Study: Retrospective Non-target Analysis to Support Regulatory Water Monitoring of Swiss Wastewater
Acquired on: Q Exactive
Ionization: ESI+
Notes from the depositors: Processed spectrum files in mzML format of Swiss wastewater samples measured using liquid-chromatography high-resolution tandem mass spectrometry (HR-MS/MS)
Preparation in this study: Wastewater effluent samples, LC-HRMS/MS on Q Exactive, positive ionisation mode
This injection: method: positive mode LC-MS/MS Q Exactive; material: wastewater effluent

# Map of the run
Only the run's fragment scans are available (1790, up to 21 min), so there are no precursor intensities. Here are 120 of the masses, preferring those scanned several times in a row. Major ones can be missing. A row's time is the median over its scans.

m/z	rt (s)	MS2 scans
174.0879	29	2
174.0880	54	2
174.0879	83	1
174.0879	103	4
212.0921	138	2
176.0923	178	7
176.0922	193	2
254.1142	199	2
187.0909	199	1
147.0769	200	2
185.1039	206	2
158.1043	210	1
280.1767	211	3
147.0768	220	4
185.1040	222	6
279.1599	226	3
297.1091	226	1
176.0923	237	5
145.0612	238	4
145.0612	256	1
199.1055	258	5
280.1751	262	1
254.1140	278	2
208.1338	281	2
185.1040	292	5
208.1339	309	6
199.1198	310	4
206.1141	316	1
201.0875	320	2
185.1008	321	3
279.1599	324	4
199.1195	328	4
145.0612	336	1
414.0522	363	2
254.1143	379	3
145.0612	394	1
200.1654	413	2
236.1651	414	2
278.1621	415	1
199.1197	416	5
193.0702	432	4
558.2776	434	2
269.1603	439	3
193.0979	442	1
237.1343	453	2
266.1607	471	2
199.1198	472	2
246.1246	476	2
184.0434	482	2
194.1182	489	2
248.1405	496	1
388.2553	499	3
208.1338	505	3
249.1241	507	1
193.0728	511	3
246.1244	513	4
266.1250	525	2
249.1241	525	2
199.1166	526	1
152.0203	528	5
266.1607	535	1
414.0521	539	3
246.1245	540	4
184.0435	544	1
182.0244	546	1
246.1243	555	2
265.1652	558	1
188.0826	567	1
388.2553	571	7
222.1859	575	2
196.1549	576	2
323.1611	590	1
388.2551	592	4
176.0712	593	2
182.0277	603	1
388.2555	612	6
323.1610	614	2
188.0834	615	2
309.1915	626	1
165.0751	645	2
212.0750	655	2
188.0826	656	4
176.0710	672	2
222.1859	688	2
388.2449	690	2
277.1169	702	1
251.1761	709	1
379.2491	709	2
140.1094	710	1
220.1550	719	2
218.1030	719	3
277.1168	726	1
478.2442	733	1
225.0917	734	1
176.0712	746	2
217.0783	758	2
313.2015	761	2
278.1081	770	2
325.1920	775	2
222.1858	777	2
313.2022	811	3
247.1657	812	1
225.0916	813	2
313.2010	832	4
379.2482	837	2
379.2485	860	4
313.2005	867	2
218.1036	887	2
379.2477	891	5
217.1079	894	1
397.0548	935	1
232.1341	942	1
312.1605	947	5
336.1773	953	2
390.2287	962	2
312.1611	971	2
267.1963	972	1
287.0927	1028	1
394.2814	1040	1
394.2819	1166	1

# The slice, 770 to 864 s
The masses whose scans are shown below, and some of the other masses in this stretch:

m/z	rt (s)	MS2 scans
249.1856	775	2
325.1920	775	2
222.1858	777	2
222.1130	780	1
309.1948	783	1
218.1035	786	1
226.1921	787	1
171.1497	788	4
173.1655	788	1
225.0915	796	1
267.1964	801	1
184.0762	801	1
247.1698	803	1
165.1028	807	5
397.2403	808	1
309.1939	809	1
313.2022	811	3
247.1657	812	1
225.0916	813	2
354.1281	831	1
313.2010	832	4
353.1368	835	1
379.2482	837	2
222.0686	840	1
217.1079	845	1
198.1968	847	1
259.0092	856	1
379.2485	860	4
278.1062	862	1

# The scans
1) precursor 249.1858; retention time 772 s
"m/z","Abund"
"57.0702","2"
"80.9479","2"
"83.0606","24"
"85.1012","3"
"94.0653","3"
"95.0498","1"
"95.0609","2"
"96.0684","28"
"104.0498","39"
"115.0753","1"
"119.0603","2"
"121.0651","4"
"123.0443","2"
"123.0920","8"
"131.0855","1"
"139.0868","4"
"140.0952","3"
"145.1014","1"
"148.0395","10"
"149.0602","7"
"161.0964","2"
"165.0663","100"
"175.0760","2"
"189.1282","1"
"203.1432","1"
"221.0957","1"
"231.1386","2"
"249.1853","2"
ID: Best ion formula, uncertain: C16H25O2+. The call may need more than this one scan. Much of the strong signal is not assigned to this ion.

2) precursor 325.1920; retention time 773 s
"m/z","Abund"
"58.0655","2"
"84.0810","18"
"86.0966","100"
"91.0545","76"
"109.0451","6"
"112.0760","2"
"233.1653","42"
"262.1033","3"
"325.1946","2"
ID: The ion is C20H25N2O2+.
Assigned peaks:
  325.1946 C20H25N2O2+ precursor
  233.1653 C14H21N2O+
  91.0545 C7H7+
  86.0966 C5H12N+
  84.0810 C5H10N+

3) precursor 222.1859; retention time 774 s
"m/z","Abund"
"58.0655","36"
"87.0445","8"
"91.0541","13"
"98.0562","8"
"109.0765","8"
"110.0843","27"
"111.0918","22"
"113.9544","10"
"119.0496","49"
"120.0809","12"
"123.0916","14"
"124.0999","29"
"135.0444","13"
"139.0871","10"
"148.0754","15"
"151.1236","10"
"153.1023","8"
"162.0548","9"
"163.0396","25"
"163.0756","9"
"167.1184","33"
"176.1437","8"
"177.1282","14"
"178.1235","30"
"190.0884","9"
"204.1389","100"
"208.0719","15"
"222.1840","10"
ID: Best ion formula, uncertain: C14H24NO+.

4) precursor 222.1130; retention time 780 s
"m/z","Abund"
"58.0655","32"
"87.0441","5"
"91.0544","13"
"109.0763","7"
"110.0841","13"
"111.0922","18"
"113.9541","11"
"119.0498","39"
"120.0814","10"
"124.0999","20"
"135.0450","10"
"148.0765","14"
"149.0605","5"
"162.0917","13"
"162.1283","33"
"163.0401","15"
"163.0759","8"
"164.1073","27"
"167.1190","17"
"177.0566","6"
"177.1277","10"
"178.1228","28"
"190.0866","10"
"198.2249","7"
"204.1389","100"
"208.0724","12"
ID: Ion C12H16NO3+, likely [M+H]+ of C12H15NO3; structure open.
Assigned peaks:
  190.0866 C11H12NO2+
  178.1228 C11H16NO+
  164.1073 C10H14NO+
  163.0759 C10H11O2+
  163.0401 C9H7O3+
  162.0917 C10H12NO+
  149.0605 C9H9O2+
  148.0765 C9H10NO+
  135.0450 C8H7O2+
  120.0814 C8H10N+
  119.0498 C8H7O+
  91.0544 C7H7+
  87.0441 C4H7O2+
  58.0655 C3H8N+

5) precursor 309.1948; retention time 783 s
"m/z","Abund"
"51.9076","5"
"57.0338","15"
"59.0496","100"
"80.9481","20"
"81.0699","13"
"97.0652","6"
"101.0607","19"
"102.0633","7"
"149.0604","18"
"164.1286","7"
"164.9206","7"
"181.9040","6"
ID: Small ions: 164.1286 C7H18NO3+, 97.0652 C6H9O+, 81.0699 C6H9+, 59.0496 C3H7O+, 57.0338 C3H5O+.

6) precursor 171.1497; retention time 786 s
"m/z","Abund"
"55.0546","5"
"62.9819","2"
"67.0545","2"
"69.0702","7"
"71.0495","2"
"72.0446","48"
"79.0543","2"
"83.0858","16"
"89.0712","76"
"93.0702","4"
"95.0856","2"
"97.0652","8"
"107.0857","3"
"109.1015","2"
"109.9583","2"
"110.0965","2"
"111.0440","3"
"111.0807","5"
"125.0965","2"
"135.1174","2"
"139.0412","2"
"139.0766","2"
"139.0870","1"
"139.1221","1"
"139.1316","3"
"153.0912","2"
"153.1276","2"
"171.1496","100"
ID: Tentatively 3-Cyclohexyl-1,1-dimethylurea, CN(C)C(=O)NC1CCCCC1 (C9H18N2O, [M+H]+).
Assigned peaks:
  171.1496 C9H19N2O+ precursor
  111.0807 C7H11O+
  97.0652 C6H9O+
  93.0702 C7H9+
  89.0712 C3H9N2O+
  83.0858 C6H11+
  72.0446 C3H6NO+
  69.0702 C5H9+
  55.0546 C4H7+
Possible structures for C9H18N2O [M+H]+ (probability):
  3-Cyclohexyl-1,1-dimethylurea, CN(C)C(=O)NC1CCCCC1 (0.63)
  not listed (0.37)

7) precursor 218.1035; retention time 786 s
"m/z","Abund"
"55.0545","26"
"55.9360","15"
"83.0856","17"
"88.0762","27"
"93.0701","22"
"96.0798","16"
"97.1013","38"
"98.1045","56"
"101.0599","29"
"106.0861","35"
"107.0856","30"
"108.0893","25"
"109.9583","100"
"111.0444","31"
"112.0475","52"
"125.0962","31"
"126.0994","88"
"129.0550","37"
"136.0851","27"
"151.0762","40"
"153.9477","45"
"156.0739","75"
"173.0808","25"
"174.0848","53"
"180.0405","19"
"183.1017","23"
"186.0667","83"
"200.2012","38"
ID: Precursor loses CH3NO to 173.0808. Small ions: 151.0762 C9H11O2+, 129.0550 C6H9O3+, 111.0444 C6H7O2+, 101.0599 C5H9O2+, 97.1013 C7H13+, 88.0762 C4H10NO+, 83.0856 C6H11+, 55.0545 C4H7+.

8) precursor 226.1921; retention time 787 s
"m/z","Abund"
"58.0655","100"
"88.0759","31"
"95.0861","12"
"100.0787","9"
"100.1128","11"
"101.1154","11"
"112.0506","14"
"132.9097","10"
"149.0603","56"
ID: Best ion formula, uncertain: C12H24N3O+.
Assigned peaks:
  112.0506 C4H6N3O+
  100.1128 C6H14N+
  95.0861 C7H11+
  88.0759 C4H10NO+
  58.0655 C3H8N+

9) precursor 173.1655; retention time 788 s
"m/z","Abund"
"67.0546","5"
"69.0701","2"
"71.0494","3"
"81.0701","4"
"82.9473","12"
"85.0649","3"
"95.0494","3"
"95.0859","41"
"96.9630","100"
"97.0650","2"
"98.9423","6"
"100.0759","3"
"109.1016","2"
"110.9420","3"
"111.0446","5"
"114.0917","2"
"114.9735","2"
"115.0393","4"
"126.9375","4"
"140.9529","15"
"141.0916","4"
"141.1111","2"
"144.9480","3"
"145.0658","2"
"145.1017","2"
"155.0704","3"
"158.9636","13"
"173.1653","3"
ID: Ion C9H21N2O+, likely [M+H]+ of C9H20N2O; structure open. Much of the strong signal is not assigned to this ion.

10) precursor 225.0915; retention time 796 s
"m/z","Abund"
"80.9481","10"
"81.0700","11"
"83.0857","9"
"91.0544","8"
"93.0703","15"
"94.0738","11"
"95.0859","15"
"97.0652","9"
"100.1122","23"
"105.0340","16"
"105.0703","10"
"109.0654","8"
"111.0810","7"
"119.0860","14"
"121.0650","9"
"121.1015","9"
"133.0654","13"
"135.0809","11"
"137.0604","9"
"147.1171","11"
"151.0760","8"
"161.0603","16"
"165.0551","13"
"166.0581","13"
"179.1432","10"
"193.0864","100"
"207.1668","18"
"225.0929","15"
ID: Best ion formula, uncertain: C15H13O2+. This scan alone may not settle the call.

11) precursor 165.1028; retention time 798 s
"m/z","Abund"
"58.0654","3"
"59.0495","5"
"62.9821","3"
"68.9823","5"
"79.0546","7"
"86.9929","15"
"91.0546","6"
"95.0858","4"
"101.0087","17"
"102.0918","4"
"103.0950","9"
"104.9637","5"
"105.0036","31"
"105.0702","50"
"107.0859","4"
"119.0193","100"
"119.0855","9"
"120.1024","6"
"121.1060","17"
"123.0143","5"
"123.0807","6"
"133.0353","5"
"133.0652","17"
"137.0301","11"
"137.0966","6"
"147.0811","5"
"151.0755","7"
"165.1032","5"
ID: Best ion formula, uncertain: C9H13N2O+. The call may need more than this one scan.

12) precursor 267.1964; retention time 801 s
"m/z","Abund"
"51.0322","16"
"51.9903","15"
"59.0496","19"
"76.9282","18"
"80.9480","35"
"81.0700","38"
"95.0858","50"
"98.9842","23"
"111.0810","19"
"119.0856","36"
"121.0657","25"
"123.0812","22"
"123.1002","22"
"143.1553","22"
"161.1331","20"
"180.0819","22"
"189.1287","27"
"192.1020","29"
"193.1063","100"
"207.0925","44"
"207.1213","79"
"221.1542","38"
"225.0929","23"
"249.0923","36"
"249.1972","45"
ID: Best ion formula, uncertain: C16H27O3+. The call may need more than this one scan.

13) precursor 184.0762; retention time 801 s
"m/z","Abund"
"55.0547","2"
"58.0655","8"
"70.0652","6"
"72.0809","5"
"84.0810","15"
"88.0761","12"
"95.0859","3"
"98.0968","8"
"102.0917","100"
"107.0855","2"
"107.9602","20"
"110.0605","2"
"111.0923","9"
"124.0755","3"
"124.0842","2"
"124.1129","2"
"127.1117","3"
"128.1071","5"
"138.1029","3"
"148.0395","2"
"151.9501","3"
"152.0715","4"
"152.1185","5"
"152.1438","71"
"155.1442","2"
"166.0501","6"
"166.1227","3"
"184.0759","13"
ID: Small ions: 111.0923 C6H11N2+, 88.0761 C4H10NO+, 58.0655 C3H8N+.

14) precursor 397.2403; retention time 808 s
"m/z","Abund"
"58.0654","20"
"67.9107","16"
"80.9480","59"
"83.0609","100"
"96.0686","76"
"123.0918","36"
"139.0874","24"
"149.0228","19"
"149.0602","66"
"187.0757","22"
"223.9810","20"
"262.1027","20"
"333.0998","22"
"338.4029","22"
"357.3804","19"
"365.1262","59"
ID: Small ions: 139.0874 C7H11N2O+, 123.0918 C7H11N2+, 83.0609 C4H7N2+, 58.0654 C3H8N+.

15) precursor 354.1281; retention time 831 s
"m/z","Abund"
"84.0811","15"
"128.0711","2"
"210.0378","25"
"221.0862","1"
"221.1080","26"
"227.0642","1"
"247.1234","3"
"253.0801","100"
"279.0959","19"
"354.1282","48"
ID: Ion C19H20N3O2S+, likely [M+H]+ of C19H19N3O2S; structure open. Likely class: Benzothiazepines.
Assigned peaks:
  354.1282 C19H20N3O2S+ precursor
  279.0959 C17H15N2S+
  253.0801 C15H13N2S+
  221.1080 C15H13N2+
  210.0378 C13H8NS+
  84.0811 C5H10N+
Possible structures for C19H19N3O2S [M+H]+ (probability):
  O=C(O)CN1CCN(C2=Nc3ccccc3Sc3ccccc32)CC1 (in silico) (0.20)
  not listed (0.80)

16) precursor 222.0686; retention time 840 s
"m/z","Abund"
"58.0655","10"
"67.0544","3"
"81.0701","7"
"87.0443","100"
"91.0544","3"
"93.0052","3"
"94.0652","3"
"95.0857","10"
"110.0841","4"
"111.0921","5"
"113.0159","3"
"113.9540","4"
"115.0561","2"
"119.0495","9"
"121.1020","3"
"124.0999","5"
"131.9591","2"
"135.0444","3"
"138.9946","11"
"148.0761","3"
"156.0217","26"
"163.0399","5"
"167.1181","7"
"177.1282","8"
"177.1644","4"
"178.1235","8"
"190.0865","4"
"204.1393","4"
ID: Small ions: 95.0857 C7H11+, 81.0701 C6H9+, 58.0655 C3H8N+.

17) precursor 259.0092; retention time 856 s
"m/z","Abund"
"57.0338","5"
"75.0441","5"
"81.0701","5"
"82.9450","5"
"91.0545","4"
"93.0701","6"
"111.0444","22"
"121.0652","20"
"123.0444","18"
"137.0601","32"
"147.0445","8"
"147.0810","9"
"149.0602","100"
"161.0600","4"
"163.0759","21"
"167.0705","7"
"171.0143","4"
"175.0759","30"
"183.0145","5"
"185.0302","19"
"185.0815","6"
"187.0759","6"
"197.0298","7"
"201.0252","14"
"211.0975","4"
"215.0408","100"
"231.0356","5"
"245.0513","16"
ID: Small ions: 57.0338 C3H5O+.

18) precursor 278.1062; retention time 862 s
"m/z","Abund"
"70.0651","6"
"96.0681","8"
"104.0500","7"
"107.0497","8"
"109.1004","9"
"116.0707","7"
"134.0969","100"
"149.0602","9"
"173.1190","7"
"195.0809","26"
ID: Metazachlor, Cc1cccc(C)c1N(Cn1cccn1)C(=O)CCl; C14H16ClN3O, [M+H]+. No standard was run. Likely class: Benzene and substituted derivatives.
Assigned peaks:
  195.0809 C11H14ClN+•
  134.0969 C9H12N+
  107.0497 C7H7O+
  104.0500 C7H6N+
  70.0651 C4H8N+
Possible structures for C14H16ClN3O [M+H]+ (probability):
  Metazachlor, Cc1cccc(C)c1N(Cn1cccn1)C(=O)CCl (0.98)
  not listed (0.02)

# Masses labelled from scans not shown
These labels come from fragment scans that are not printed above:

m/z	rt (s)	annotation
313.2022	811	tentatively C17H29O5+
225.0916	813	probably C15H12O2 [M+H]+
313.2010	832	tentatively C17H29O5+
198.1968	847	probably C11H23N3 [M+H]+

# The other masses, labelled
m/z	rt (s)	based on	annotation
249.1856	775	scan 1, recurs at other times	tentatively C16H25O2+ (the spectrum may be mixed) (perhaps background, or a peak's tail)
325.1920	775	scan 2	C20H25N2O2+
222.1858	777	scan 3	tentatively C14H24NO+
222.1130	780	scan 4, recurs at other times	probably C12H15NO3 [M+H]+ (perhaps background, or a peak's tail)
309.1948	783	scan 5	unassigned
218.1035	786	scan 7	unassigned
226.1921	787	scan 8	tentatively C12H24N3O+
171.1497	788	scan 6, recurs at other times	tentatively 3-Cyclohexyl-1,1-dimethylurea, C9H18N2O [M+H]+ (perhaps background, or a peak's tail)
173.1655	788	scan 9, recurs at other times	probably C9H20N2O [M+H]+ (the spectrum may be mixed) (perhaps background, or a peak's tail)
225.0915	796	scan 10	tentatively C15H13O2+
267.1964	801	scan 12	tentatively C16H27O3+
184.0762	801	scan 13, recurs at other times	unassigned (perhaps background, or a peak's tail)
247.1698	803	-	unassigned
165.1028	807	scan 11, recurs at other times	tentatively C9H13N2O+ (perhaps background, or a peak's tail)
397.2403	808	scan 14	unassigned
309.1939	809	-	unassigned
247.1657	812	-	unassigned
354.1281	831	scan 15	probably C19H19N3O2S [M+H]+
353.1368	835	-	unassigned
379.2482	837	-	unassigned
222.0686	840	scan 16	unassigned
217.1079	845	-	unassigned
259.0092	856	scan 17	unassigned
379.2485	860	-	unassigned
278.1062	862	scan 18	Metazachlor, C14H16ClN3O [M+H]+